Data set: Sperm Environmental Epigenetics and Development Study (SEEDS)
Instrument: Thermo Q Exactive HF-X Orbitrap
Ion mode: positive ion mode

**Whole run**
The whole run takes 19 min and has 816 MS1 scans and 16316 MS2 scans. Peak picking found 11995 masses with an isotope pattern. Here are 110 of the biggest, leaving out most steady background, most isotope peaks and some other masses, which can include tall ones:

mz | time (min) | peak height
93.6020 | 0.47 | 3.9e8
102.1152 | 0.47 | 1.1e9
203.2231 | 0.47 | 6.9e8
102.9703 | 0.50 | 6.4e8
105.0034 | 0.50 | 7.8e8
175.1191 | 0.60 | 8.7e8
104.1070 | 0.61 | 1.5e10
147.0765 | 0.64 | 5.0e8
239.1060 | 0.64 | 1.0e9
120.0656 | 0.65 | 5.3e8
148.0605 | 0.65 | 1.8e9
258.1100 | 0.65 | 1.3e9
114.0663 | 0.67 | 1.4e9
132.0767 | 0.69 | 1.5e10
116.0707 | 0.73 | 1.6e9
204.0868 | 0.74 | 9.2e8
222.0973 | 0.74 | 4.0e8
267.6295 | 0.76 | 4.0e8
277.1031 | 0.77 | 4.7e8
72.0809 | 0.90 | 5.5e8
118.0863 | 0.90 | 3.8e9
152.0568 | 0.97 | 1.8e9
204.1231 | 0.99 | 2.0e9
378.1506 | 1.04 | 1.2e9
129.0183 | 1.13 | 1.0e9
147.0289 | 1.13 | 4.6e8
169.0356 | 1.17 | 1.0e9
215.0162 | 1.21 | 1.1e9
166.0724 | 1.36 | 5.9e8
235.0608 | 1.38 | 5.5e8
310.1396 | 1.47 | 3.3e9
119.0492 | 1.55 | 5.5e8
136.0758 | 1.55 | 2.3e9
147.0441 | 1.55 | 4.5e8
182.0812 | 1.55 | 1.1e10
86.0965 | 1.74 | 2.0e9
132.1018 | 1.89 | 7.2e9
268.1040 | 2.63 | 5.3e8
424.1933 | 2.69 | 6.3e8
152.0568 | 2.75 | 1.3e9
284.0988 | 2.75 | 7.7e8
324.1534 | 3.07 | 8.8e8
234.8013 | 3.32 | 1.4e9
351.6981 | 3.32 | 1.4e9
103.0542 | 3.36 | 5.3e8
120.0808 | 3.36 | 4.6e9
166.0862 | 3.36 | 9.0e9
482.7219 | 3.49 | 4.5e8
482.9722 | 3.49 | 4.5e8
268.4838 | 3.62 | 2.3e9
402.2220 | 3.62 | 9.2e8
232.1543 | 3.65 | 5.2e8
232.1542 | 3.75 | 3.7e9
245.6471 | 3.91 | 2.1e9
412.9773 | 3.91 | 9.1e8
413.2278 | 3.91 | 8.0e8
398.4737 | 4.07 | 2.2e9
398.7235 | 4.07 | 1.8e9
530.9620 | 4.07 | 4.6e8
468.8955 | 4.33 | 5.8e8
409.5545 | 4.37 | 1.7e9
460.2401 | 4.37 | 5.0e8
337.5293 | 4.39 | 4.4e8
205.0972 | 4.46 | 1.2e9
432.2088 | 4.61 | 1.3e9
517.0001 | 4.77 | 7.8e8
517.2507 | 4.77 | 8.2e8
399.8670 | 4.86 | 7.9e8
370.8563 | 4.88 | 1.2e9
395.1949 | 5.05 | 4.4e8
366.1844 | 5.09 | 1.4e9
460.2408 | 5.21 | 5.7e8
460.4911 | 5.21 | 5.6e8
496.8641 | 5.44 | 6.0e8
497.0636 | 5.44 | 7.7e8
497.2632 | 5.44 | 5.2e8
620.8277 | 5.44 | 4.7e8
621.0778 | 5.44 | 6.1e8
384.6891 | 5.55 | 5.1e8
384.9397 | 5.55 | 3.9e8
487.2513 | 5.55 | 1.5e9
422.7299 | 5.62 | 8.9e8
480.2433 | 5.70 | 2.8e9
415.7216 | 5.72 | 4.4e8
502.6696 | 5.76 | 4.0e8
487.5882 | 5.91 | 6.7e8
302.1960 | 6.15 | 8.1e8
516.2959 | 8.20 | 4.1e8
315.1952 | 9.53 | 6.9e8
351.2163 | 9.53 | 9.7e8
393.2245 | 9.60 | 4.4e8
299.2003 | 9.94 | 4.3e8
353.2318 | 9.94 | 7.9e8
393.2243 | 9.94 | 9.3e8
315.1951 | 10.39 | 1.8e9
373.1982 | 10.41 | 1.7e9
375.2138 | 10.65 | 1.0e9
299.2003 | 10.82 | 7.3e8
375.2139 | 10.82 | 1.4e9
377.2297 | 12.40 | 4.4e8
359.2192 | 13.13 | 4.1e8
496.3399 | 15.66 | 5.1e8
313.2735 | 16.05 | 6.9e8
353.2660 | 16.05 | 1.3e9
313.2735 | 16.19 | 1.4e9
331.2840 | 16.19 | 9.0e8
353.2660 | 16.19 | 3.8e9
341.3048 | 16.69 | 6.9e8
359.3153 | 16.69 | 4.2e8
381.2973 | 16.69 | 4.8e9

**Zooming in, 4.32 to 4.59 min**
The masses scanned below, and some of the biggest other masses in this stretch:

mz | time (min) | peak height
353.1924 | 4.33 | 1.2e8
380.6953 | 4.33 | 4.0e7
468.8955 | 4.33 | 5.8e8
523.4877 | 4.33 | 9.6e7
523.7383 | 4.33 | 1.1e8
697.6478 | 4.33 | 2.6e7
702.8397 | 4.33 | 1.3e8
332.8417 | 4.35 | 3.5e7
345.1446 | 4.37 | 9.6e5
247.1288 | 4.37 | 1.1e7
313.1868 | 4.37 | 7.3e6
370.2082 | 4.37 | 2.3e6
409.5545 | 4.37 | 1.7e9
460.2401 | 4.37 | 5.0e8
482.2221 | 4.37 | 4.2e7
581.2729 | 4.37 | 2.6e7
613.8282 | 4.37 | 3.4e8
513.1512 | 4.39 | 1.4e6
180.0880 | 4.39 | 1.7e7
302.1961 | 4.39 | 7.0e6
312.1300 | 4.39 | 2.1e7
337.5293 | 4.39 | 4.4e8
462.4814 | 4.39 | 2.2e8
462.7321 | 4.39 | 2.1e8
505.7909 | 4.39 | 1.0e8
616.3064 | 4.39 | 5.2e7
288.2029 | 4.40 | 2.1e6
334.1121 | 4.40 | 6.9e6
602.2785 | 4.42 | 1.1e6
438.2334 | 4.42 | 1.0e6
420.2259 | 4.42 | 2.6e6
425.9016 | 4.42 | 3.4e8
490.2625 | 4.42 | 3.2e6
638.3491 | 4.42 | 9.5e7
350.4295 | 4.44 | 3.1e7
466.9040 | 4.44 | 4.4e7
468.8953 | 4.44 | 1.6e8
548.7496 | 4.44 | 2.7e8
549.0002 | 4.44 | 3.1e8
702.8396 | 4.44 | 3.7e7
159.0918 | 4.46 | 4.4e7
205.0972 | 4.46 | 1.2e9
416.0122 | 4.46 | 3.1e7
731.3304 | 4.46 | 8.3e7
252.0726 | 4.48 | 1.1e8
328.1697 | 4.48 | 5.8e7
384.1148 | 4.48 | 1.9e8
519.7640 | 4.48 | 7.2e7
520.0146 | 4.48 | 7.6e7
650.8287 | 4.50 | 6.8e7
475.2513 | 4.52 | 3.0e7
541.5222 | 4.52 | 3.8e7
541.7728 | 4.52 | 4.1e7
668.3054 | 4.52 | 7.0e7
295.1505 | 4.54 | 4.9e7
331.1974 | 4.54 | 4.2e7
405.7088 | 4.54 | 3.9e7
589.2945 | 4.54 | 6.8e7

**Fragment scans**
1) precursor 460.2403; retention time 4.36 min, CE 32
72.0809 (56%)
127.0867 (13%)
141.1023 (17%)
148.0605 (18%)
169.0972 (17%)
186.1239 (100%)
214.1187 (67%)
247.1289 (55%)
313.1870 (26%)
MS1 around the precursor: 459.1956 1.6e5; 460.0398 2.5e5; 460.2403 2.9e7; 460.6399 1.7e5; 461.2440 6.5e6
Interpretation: Likely formula C19H33N5O8 ([M+H]+, ion C19H34N5O8+). (p = 1.00).
Candidates for C19H33N5O8 [M+H]+, with the chance of each:
  CC(C)C(NC(=O)C(N)CC(N)=O)C(=O)NC(C(=O)NC(CCC(=O)O)C(=O)O)C(C)C (in silico) 0.19
  none of these 0.81
Fragment ions:
  72.0809 = C4H10N+
  127.0867 = C6H11N2O+
  141.1023 = C7H13N2O+
  148.0605 = C5H10NO4+
  169.0972 = C8H13N2O2+
  186.1239 = C8H16N3O2+
  214.1187 = C9H16N3O3+
  247.1289 = C10H19N2O5+

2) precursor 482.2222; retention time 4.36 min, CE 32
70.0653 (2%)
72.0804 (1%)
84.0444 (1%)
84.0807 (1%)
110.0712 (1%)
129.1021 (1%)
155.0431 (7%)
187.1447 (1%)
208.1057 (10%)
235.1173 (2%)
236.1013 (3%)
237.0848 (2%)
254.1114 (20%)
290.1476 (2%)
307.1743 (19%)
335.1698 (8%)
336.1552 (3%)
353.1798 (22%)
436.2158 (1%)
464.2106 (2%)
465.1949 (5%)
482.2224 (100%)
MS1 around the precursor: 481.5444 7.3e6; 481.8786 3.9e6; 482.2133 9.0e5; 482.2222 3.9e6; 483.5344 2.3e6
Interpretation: Elutes with scan 1, and together they fit one molecule, C19H33N5O8, as [M+H]+ there and [M+Na]+ here. So this ion is probably C19H33N5NaO8+.
Candidates for C19H33N5O8 [M+Na]+, with the chance of each:
  CC(C)C(NC(=O)C(N)CC(N)=O)C(=O)NC(C(=O)NC(CCC(=O)O)C(=O)O)C(C)C (in silico) 0.18
  none of these 0.82
Fragment ions:
  70.0653 = C4H8N+
  72.0804 = C4H10N+
  84.0444 = C4H6NO+
  84.0807 = C5H10N+
  110.0712 = C5H8N3+
  129.1021 = C6H13N2O+
  155.0431 = C4H8N2NaO3+
  187.1447 = C9H19N2O2+
  208.1057 = C8H15N3NaO2+
  236.1013 = C9H15N3NaO3+
  237.0848 = C9H14N2NaO4+
  254.1114 = C9H17N3NaO4+
  290.1476 = C13H21N3NaO3+
  336.1552 = C16H22N3O5+
  353.1798 = C14H26N4NaO5+
  436.2158 = C18H31N5NaO6+ (CH2O2 lost)
  464.2106 = C19H31N5NaO7+ (H2O lost)
  465.1949 = C19H30N4NaO8+ (NH3 lost)
  482.2224 = precursor

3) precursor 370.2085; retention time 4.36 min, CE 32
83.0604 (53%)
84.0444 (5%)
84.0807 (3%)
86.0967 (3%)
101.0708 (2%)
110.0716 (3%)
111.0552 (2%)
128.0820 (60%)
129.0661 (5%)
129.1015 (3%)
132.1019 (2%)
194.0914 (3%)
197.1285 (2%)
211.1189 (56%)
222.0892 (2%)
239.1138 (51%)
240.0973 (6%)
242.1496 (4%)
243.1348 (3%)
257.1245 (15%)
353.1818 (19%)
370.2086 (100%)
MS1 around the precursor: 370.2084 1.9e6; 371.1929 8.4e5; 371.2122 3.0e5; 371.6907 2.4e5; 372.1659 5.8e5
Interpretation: Best ion formula, uncertain: C16H28N5O5+. (p = 0.89).
Fragment ions:
  83.0604 = C4H7N2+
  84.0444 = C4H6NO+
  84.0807 = C5H10N+
  86.0967 = C5H12N+
  110.0716 = C5H8N3+
  128.0820 = C5H10N3O+
  129.0661 = C5H9N2O2+
  129.1015 = C6H13N2O+
  132.1019 = C6H14NO2+
  211.1189 = C9H15N4O2+
  239.1138 = C10H15N4O3+
  240.0973 = C10H14N3O4+
  242.1496 = C11H20N3O3+
  243.1348 = C11H19N2O4+
  257.1245 = C10H17N4O4+
  353.1818 = C16H25N4O5+ (NH3 lost)
  370.2086 = precursor

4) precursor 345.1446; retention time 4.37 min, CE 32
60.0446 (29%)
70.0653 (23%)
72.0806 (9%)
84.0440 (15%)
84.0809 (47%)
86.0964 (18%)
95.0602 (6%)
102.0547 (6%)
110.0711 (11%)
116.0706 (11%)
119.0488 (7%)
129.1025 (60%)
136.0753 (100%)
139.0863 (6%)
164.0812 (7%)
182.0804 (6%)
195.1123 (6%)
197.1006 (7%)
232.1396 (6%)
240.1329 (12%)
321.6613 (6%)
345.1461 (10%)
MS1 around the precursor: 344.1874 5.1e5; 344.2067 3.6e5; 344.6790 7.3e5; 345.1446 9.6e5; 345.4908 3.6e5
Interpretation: [M+H]+ of C18H20N2O5; a weak lead is Tyr-Tyr, NC(Cc1ccc(O)cc1)C(=O)NC(Cc1ccc(O)cc1)C(=O)O or something close to it. (p = 0.69) The spectrum may be mixed.
Candidates for C18H20N2O5 [M+H]+, with the chance of each:
  Tyr-Tyr, NC(Cc1ccc(O)cc1)C(=O)NC(Cc1ccc(O)cc1)C(=O)O 0.21
  none of these 0.79
Fragment ions:
  60.0446 = C2H6NO+
  70.0653 = C4H8N+
  72.0806 = C4H10N+
  84.0440 = C4H6NO+
  84.0809 = C5H10N+
  86.0964 = C5H12N+
  95.0602 = C5H7N2+
  102.0547 = C4H8NO2+
  116.0706 = C5H10NO2+
  119.0488 = C8H7O+
  129.1025 = C6H13N2O+
  136.0753 = C8H10NO+
  139.0863 = C7H11N2O+
  182.0804 = C9H12NO3+
  195.1123 = C10H15N2O2+
  345.1461 = precursor

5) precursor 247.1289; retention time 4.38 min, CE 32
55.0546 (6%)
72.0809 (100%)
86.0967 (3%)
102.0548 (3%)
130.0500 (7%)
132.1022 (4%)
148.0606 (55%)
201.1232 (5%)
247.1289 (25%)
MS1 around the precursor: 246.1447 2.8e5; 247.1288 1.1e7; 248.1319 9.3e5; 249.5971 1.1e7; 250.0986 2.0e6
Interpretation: Elutes with scan 1, which has this ion among its fragments, so it may be a piece formed before the scan. From this scan alone: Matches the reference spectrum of Val-Glu. Formula C10H18N2O5, ion [M+H]+, structure CC(C)C(N)C(=O)NC(CCC(=O)O)C(=O)O.
Fragment ions:
  55.0546 = C4H7+
  72.0809 = C4H10N+ valine immonium
  102.0548 = C4H8NO2+
  130.0500 = C5H8NO3+
  148.0606 = C5H10NO4+ (*NC(CCC(=O)O)C(=O)O)
  247.1289 = precursor

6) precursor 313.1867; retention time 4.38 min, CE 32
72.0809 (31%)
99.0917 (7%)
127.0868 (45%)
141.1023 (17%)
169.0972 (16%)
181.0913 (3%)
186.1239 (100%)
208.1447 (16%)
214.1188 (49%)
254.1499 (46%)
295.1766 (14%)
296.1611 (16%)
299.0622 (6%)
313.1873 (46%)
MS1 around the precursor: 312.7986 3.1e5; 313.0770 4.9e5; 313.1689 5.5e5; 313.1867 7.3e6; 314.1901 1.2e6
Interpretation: Comes out with scan 1, whose fragments include this mass, so it may be a piece formed before the scan. From this scan alone: Composition C14H25N4O4+; not identified further. (p = 0.99).
Fragment ions:
  72.0809 = C4H10N+
  99.0917 = C5H11N2+
  127.0868 = C6H11N2O+
  141.1023 = C7H13N2O+
  169.0972 = C8H13N2O2+
  186.1239 = C8H16N3O2+
  208.1447 = C11H18N3O+
  214.1188 = C9H16N3O3+ (C5H9NO lost)
  254.1499 = C12H20N3O3+ (C2H5NO lost)
  295.1766 = C14H23N4O3+ (H2O lost)
  296.1611 = C14H22N3O4+ (NH3 lost)
  313.1873 = precursor

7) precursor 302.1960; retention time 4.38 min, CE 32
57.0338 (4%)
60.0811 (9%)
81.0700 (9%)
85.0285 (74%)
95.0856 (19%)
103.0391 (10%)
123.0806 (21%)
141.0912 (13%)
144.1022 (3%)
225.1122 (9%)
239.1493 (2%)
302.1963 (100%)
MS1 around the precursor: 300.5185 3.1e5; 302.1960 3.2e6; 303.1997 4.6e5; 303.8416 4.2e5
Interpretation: acylcarnitine; CAR 8:1;O; C15H27NO5; [M+H]+.
Fragment ions:
  57.0338 = C3H5O+
  60.0811 = C3H10N+
  81.0700 = C6H9+
  85.0285 = C4H5O2+
  95.0856 = C7H11+
  103.0391 = C4H7O3+
  123.0806 = C8H11O+
  141.0912 = C8H13O2+
  144.1022 = C7H14NO2+
  225.1122 = C12H17O4+
  302.1963 = precursor

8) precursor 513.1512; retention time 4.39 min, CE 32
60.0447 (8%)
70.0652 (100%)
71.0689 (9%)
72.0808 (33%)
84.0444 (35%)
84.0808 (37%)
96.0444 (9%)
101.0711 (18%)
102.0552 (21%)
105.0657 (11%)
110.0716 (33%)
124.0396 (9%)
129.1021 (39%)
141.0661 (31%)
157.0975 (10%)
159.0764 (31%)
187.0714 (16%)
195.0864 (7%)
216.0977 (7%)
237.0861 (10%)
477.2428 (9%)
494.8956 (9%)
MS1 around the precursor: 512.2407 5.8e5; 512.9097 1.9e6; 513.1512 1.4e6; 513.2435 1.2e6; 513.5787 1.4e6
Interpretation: Low-mass fragments fit 159.0764 C6H11N2O3+, 157.0975 C7H13N2O2+, 141.0661 C6H9N2O2+, 129.1021 C6H13N2O+, 124.0396 C6H6NO2+, 110.0716 C5H8N3+, 105.0657 C3H9N2O2+, 102.0552 C4H8NO2+, 101.0711 C4H9N2O+, 96.0444 C5H6NO+, 84.0808 C5H10N+, 84.0444 C4H6NO+, 72.0808 C4H10N+, 70.0652 C4H8N+, 60.0447 C2H6NO+. Commonly read as 110.0716 (histidine immonium), 84.0808 (lysine or pipecolate immonium), 84.0444 (glutamate or glutamine fragment), though other structures fit. The spectrum may be mixed.

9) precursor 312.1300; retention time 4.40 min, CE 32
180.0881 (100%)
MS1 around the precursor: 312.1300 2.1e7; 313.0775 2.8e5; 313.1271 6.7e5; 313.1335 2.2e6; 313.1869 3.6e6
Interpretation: Likely formula C12H17N5O5 ([M+H]+, ion C12H18N5O5+). A better scan would help confirm this. (p = 0.77).
Candidates for C12H17N5O5 [M+H]+, with the chance of each:
  N2,N2-Dimethylguanosine, CN(C)c1nc2c(ncn2C2OC(CO)C(O)C2O)c(=O)[nH]1 0.19
  CCNc1nc2c(=O)[nH]cnc2n1C1OC(CO)C(O)C1O 0.03
  none of these 0.78
Fragment ions:
  180.0881 = C7H10N5O+

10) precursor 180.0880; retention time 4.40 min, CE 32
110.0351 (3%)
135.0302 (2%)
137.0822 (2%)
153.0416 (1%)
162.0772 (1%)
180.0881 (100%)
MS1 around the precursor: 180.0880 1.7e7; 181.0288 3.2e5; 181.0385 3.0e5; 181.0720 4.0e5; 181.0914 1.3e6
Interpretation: Comes out with scan 9, whose fragments include this mass, so it may be a piece broken off in the ion source. From this scan alone: Composition C7H10N5O+; not identified further. (p = 1.00).
Fragment ions:
  110.0351 = C4H4N3O+ (C3H6N2 lost)
  135.0302 = C5H3N4O+ (C2H7N lost)
  137.0822 = C6H9N4+ (HNCO lost)
  162.0772 = C7H8N5+ (H2O lost)
  180.0881 = precursor

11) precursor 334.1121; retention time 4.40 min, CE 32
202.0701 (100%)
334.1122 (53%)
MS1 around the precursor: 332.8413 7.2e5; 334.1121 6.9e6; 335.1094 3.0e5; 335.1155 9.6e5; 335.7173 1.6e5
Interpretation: Best ion formula, uncertain: C12H17N5NaO5+. (p = 0.52).
Candidates for C12H17N5O5 [M+Na]+, with the chance of each:
  N2,N2-Dimethylguanosine, CN(C)c1nc2c(ncn2C2OC(CO)C(O)C2O)c(=O)[nH]1 0.16
  CCNc1nc2c(ncn2C2OC(CO)C(O)C2O)c(=O)[nH]1 0.05
  none of these 0.79
Fragment ions:
  202.0701 = C7H9N5NaO+
  334.1122 = precursor

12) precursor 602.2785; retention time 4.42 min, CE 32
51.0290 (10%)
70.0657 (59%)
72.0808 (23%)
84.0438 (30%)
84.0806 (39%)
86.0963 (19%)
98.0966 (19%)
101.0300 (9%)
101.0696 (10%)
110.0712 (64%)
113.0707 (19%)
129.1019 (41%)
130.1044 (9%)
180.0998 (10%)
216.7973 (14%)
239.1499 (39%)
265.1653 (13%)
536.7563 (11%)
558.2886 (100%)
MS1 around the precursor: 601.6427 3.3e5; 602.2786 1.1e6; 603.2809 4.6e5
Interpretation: Precursor loses CO2 to 558.2886. Low-mass fragments fit 129.1019 C6H13N2O+, 113.0707 C5H9N2O+, 110.0712 C5H8N3+, 98.0966 C6H12N+, 86.0963 C5H12N+, 84.0806 C5H10N+, 72.0808 C4H10N+, 70.0657 C4H8N+. Commonly read as 110.0712 (histidine immonium), 86.0963 (leucine or isoleucine immonium), 84.0806 (lysine or pipecolate immonium), though other structures fit. Candidate ion formulas, none certain: C24H40N7O11+, score 0.15.

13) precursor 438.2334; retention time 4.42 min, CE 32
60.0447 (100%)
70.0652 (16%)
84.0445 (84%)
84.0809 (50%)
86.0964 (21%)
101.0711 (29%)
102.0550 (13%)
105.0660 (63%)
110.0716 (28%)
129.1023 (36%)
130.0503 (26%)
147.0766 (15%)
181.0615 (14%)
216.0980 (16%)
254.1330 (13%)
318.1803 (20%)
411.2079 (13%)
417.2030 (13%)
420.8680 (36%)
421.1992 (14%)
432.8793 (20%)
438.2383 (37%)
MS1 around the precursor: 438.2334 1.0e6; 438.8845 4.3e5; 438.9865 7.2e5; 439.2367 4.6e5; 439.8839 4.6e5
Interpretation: Low-mass fragments fit 147.0766 C5H11N2O3+, 130.0503 C5H8NO3+, 129.1023 C6H13N2O+, 110.0716 C5H8N3+, 105.0660 C3H9N2O2+, 102.0550 C4H8NO2+, 101.0711 C4H9N2O+, 86.0964 C5H12N+, 84.0809 C5H10N+, 84.0445 C4H6NO+, 70.0652 C4H8N+, 60.0447 C2H6NO+. Commonly read as 110.0716 (histidine immonium), 86.0964 (leucine or isoleucine immonium), 84.0809 (lysine or pipecolate immonium), though other structures fit.

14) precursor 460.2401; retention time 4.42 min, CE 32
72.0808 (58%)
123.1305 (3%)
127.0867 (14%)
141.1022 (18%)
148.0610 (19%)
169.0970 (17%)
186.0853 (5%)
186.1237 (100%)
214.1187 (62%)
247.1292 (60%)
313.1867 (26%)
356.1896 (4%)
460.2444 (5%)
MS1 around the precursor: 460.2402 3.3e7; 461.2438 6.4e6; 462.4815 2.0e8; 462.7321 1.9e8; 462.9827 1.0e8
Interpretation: Likely formula C19H33N5O8 ([M+H]+, ion C19H34N5O8+). (p = 1.00).
Candidates for C19H33N5O8 [M+H]+, with the chance of each:
  CC(C)C(NC(=O)C(N)CC(N)=O)C(=O)NC(C(=O)NC(CCC(=O)O)C(=O)O)C(C)C (in silico) 0.19
  none of these 0.81
Fragment ions:
  72.0808 = C4H10N+
  127.0867 = C6H11N2O+
  141.1022 = C7H13N2O+
  169.0970 = C8H13N2O2+
  186.1237 = C8H16N3O2+
  214.1187 = C9H16N3O3+
  247.1292 = C10H19N2O5+
  460.2444 = precursor

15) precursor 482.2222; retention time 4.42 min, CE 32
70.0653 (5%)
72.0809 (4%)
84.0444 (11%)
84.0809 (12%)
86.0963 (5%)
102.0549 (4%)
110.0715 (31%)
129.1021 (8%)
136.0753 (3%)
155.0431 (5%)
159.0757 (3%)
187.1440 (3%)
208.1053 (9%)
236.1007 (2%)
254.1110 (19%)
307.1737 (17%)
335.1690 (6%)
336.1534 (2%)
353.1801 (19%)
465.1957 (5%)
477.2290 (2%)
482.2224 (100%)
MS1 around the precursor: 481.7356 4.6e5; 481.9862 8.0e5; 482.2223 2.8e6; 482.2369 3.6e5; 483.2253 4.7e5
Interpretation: Elutes with scan 1, and together they fit one molecule, C19H33N5O8, as [M+H]+ there and [M+Na]+ here. That would make the ion C19H33N5NaO8+.
Candidates for C19H33N5O8 [M+Na]+, with the chance of each:
  CC(C)C(NC(=O)C(N)CC(N)=O)C(=O)NC(C(=O)NC(CCC(=O)O)C(=O)O)C(C)C (in silico) 0.18
  none of these 0.82
Fragment ions:
  70.0653 = C4H8N+
  72.0809 = C4H10N+
  84.0444 = C4H6NO+
  84.0809 = C5H10N+
  86.0963 = C5H12N+
  102.0549 = C4H8NO2+
  110.0715 = C5H8N3+
  129.1021 = C6H13N2O+
  136.0753 = C8H10NO+
  155.0431 = C4H8N2NaO3+
  159.0757 = C6H11N2O3+
  187.1440 = C9H19N2O2+
  208.1053 = C8H15N3NaO2+
  236.1007 = C9H15N3NaO3+
  254.1110 = C9H17N3NaO4+
  307.1737 = C13H24N4NaO3+
  336.1534 = C14H23N3NaO5+
  353.1801 = C14H26N4NaO5+
  465.1957 = C19H30N4NaO8+ (NH3 lost)
  482.2224 = precursor

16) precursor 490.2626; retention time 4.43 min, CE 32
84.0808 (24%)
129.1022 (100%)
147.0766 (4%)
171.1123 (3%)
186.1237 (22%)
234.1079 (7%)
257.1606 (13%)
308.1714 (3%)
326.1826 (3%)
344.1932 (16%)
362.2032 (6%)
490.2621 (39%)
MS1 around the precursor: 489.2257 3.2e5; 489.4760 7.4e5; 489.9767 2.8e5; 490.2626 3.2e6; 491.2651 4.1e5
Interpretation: Likely formula C19H35N7O8 ([M+H]+, ion C19H36N7O8+). (p = 0.99). Likely class: Polypeptides.
Fragment ions:
  84.0808 = C5H10N+
  129.1022 = C6H13N2O+
  147.0766 = C5H11N2O3+
  186.1237 = C8H16N3O2+
  234.1079 = C8H16N3O5+
  257.1606 = C11H21N4O3+
  344.1932 = C14H26N5O5+
  362.2032 = C14H28N5O6+
  490.2621 = precursor

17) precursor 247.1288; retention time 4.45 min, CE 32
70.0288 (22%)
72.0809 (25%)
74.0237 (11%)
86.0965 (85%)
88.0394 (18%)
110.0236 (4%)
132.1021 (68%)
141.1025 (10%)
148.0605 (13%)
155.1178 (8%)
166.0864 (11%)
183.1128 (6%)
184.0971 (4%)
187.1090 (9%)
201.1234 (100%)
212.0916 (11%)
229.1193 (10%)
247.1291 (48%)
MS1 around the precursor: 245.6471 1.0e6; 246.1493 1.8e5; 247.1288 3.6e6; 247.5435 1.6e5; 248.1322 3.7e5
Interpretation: Elutes with scan 1, which has this ion among its fragments, so it may be a piece formed before the scan. Without that clue: Composition C10H19N2O5+; not identified further. (p = 1.00).
Fragment ions:
  70.0288 = C3H4NO+
  72.0809 = C4H10N+
  74.0237 = C2H4NO2+
  86.0965 = C5H12N+
  88.0394 = C3H6NO2+
  132.1021 = C6H14NO2+
  141.1025 = C7H13N2O+
  148.0605 = C5H10NO4+ (C5H9NO lost)
  155.1178 = C8H15N2O+ (C2H4O4 lost)
  166.0864 = C9H12NO2+
  183.1128 = C9H15N2O2+ (CH2O2 + H2O lost)
  201.1234 = C9H17N2O3+ (CH2O2 lost)
  212.0916 = C10H14NO4+ (H2O + NH3 lost)
  229.1193 = C10H17N2O4+ (H2O lost)
  247.1291 = precursor

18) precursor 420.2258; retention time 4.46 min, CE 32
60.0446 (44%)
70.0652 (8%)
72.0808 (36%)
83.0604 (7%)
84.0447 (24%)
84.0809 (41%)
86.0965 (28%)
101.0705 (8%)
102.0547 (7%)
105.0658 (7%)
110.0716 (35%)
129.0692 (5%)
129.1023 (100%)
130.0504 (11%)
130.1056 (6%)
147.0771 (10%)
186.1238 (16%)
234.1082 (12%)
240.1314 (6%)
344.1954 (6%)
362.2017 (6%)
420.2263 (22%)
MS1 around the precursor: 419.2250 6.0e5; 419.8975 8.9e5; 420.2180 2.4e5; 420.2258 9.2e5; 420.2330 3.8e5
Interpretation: Low-mass fragments fit 147.0771 C5H11N2O3+, 130.0504 C5H8NO3+, 129.1023 C6H13N2O+, 110.0716 C5H8N3+, 105.0658 C3H9N2O2+, 102.0547 C4H8NO2+, 101.0705 C4H9N2O+, 86.0965 C5H12N+, 84.0809 C5H10N+, 84.0447 C4H6NO+, 83.0604 C4H7N2+, 72.0808 C4H10N+, 70.0652 C4H8N+, 60.0446 C2H6NO+. Commonly read as 110.0716 (histidine immonium), 86.0965 (leucine or isoleucine immonium), 84.0809 (lysine or pipecolate immonium), though other structures fit. The spectrum may be mixed.

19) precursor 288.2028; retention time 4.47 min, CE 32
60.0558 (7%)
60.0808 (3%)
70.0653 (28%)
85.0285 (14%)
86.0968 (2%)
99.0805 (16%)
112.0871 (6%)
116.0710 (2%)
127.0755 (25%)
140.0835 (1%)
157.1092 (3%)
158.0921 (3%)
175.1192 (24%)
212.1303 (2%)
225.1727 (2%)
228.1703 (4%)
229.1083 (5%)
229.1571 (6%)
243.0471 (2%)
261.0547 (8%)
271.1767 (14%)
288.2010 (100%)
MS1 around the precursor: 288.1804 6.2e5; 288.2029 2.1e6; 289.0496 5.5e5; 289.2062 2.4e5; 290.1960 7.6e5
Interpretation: Formula C12H25N5O3, ion [M+H]+. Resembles 2-(2-amino-5-carbamimidamidopentanamido)-3-methylpentanoic acid (C(N)(N)=NCCCC(N)C(=O)NC(C(=O)O)C(C)CC) but not peak for peak; possibly an isomer.
Fragment ions:
  70.0653 = C4H8N+
  86.0968 = C5H12N+
  112.0871 = C5H10N3+
  116.0710 = C5H10NO2+
  157.1092 = C6H13N4O+
  158.0921 = C6H12N3O2+
  175.1192 = C6H15N4O2+
  228.1703 = C11H22N3O2+ (CH4N2O lost)
  271.1767 = C12H23N4O3+ (NH3 lost)
  288.2010 = precursor

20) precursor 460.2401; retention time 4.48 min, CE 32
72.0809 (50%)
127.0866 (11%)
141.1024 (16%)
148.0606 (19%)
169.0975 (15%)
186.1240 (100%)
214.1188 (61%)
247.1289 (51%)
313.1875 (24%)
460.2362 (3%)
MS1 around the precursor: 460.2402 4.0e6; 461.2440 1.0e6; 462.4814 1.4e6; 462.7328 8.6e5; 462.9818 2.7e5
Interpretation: Likely formula C19H33N5O8 ([M+H]+, ion C19H34N5O8+). (p = 1.00).
Candidates for C19H33N5O8 [M+H]+, with the chance of each:
  CC(C)C(NC(=O)C(N)CC(N)=O)C(=O)NC(C(=O)NC(CCC(=O)O)C(=O)O)C(C)C (in silico) 0.19
  none of these 0.81
Fragment ions:
  72.0809 = C4H10N+
  127.0866 = C6H11N2O+
  141.1024 = C7H13N2O+
  148.0606 = C5H10NO4+
  169.0975 = C8H13N2O2+
  186.1240 = C8H16N3O2+
  214.1188 = C9H16N3O3+
  247.1289 = C10H19N2O5+
  313.1875 = C14H25N4O4+
  460.2362 = precursor

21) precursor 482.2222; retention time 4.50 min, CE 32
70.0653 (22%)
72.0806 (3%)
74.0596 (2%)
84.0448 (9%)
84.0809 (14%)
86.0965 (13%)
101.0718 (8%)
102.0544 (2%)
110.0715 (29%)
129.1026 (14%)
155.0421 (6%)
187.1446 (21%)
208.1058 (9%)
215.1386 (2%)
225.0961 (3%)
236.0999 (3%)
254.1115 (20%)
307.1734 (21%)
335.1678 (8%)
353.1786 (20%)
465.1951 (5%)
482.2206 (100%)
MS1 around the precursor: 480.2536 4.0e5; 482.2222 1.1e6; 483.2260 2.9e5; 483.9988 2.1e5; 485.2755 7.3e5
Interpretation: Appears at about the same time as scan 1, and together they fit one molecule, C19H33N5O8, as [M+H]+ there and [M+Na]+ here. The ion is then C19H33N5NaO8+.
Candidates for C19H33N5O8 [M+Na]+, with the chance of each:
  CC(C)C(NC(=O)C(N)CC(N)=O)C(=O)NC(C(=O)NC(CCC(=O)O)C(=O)O)C(C)C (in silico) 0.18
  none of these 0.82
Fragment ions:
  70.0653 = C4H8N+
  72.0806 = C4H10N+
  74.0596 = C3H8NO+
  84.0448 = C4H6NO+
  84.0809 = C5H10N+
  86.0965 = C5H12N+
  101.0718 = C4H9N2O+
  102.0544 = C4H8NO2+
  110.0715 = C5H8N3+
  129.1026 = C6H13N2O+
  187.1446 = C9H19N2O2+
  208.1058 = C8H15N3NaO2+
  215.1386 = C10H19N2O3+
  254.1115 = C9H17N3NaO4+
  307.1734 = C13H24N4NaO3+
  335.1678 = C13H28NaO8+
  353.1786 = C14H26N4NaO5+
  465.1951 = C19H30N4NaO8+ (NH3 lost)
  482.2206 = precursor

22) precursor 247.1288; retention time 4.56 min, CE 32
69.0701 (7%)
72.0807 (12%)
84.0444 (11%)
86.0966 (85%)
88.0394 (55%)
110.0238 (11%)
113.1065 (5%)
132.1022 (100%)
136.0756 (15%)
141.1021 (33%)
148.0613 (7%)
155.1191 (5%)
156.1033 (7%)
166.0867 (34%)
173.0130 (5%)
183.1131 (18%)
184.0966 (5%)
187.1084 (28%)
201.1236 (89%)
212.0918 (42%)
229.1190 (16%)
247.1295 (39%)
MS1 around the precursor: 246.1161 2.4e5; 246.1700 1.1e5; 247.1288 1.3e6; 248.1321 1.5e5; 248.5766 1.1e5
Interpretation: Elutes with scan 1, whose fragments include this mass, so it may be a piece broken off in the ion source. Without that clue: [M+H]+ of C10H18N2O5. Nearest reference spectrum aspartylleucine, CC(C)CC(NC(=O)C(N)CC(=O)O)C(=O)O; the fit is partial, so an isomer is as likely.
Fragment ions:
  69.0701 = C5H9+
  72.0807 = C4H10N+
  84.0444 = C4H6NO+
  86.0966 = C5H12N+
  88.0394 = C3H6NO2+
  110.0238 = C5H4NO2+
  113.1065 = C6H13N2+
  132.1022 = C6H14NO2+
  141.1021 = C7H13N2O+
  166.0867 = C9H12NO2+
  183.1131 = C9H15N2O2+ (CH2O2 + H2O lost)
  184.0966 = C9H14NO3+ (CH5NO2 lost)
  187.1084 = C8H15N2O3+ (C2H4O2 lost)
  201.1236 = C9H17N2O3+ (CH2O2 lost)
  212.0918 = C10H14NO4+ (H2O + NH3 lost)
  229.1190 = C10H17N2O4+ (H2O lost)
  247.1295 = precursor

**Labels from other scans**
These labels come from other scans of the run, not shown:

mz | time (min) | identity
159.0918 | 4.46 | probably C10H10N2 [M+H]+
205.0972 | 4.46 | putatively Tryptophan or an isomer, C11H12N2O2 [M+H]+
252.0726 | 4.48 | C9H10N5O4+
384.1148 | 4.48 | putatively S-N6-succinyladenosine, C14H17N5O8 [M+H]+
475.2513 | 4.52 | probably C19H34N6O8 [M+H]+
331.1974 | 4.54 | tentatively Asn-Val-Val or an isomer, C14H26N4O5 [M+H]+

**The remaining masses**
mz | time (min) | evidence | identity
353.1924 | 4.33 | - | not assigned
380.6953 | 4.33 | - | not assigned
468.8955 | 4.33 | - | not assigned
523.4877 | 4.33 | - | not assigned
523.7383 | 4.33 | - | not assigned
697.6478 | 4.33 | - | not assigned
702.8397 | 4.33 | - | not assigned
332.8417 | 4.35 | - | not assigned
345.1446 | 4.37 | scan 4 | tentatively Tyr-Tyr or an isomer, C18H20N2O5 [M+H]+ (the spectrum may be mixed)
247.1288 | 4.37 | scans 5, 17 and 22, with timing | putatively Val-Glu, C10H18N2O5 [M+H]+, though it may just be an in-source fragment of the molecule that gives 460.2401 (C19H33N5O8)
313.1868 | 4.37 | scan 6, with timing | C14H25N4O4+, probably an in-source fragment of the molecule that gives 460.2401 (C19H33N5O8)
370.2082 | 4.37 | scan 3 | tentatively C16H28N5O5+
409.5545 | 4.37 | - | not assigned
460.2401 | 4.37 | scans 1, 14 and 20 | probably C19H33N5O8 [M+H]+
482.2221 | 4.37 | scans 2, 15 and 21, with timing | probably [M+Na]+ of the molecule that gives 460.2401 (C19H33N5O8)
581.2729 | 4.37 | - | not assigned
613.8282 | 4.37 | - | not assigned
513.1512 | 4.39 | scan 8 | not assigned
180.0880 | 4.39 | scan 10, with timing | C7H10N5O+, probably an in-source fragment of the molecule that gives 312.1300 (C12H17N5O5)
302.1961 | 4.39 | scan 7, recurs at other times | CAR 8:1;O, C15H27NO5 [M+H]+ (perhaps background, or a peak's tail)
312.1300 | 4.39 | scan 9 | probably C12H17N5O5 [M+H]+
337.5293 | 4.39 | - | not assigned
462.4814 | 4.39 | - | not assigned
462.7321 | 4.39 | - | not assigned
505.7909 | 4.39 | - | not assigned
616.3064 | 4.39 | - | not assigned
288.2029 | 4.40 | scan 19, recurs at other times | tentatively 2-(2-amino-5-carbamimidamidopentanamido)-3-methylpentanoic acid or an isomer, C12H25N5O3 [M+H]+ (perhaps background, or a peak's tail)
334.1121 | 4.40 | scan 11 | tentatively C12H17N5NaO5+
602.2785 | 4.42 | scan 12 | not assigned
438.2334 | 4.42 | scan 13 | not assigned
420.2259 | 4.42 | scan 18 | not assigned
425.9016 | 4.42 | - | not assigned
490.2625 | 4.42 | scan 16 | probably C19H35N7O8 [M+H]+
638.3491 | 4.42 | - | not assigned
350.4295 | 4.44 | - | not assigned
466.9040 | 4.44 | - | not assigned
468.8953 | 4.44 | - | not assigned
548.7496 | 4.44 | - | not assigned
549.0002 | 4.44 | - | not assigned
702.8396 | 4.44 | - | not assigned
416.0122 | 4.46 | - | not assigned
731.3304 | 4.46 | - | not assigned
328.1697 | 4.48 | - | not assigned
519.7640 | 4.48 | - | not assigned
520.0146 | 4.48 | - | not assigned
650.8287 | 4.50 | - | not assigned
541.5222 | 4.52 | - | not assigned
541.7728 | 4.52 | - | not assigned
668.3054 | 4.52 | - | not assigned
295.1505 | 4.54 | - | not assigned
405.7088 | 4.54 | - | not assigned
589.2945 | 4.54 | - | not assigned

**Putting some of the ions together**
- At 4.37 min, 3 masses probably come from one molecule, C19H33N5O8: 460.2401 [M+H]+, 482.2221 [M+Na]+ and 313.1868 fragment.
- At 4.39 min, 2 masses probably come from one molecule, C12H17N5O5: 312.1300 [M+H]+ and 180.0880 fragment.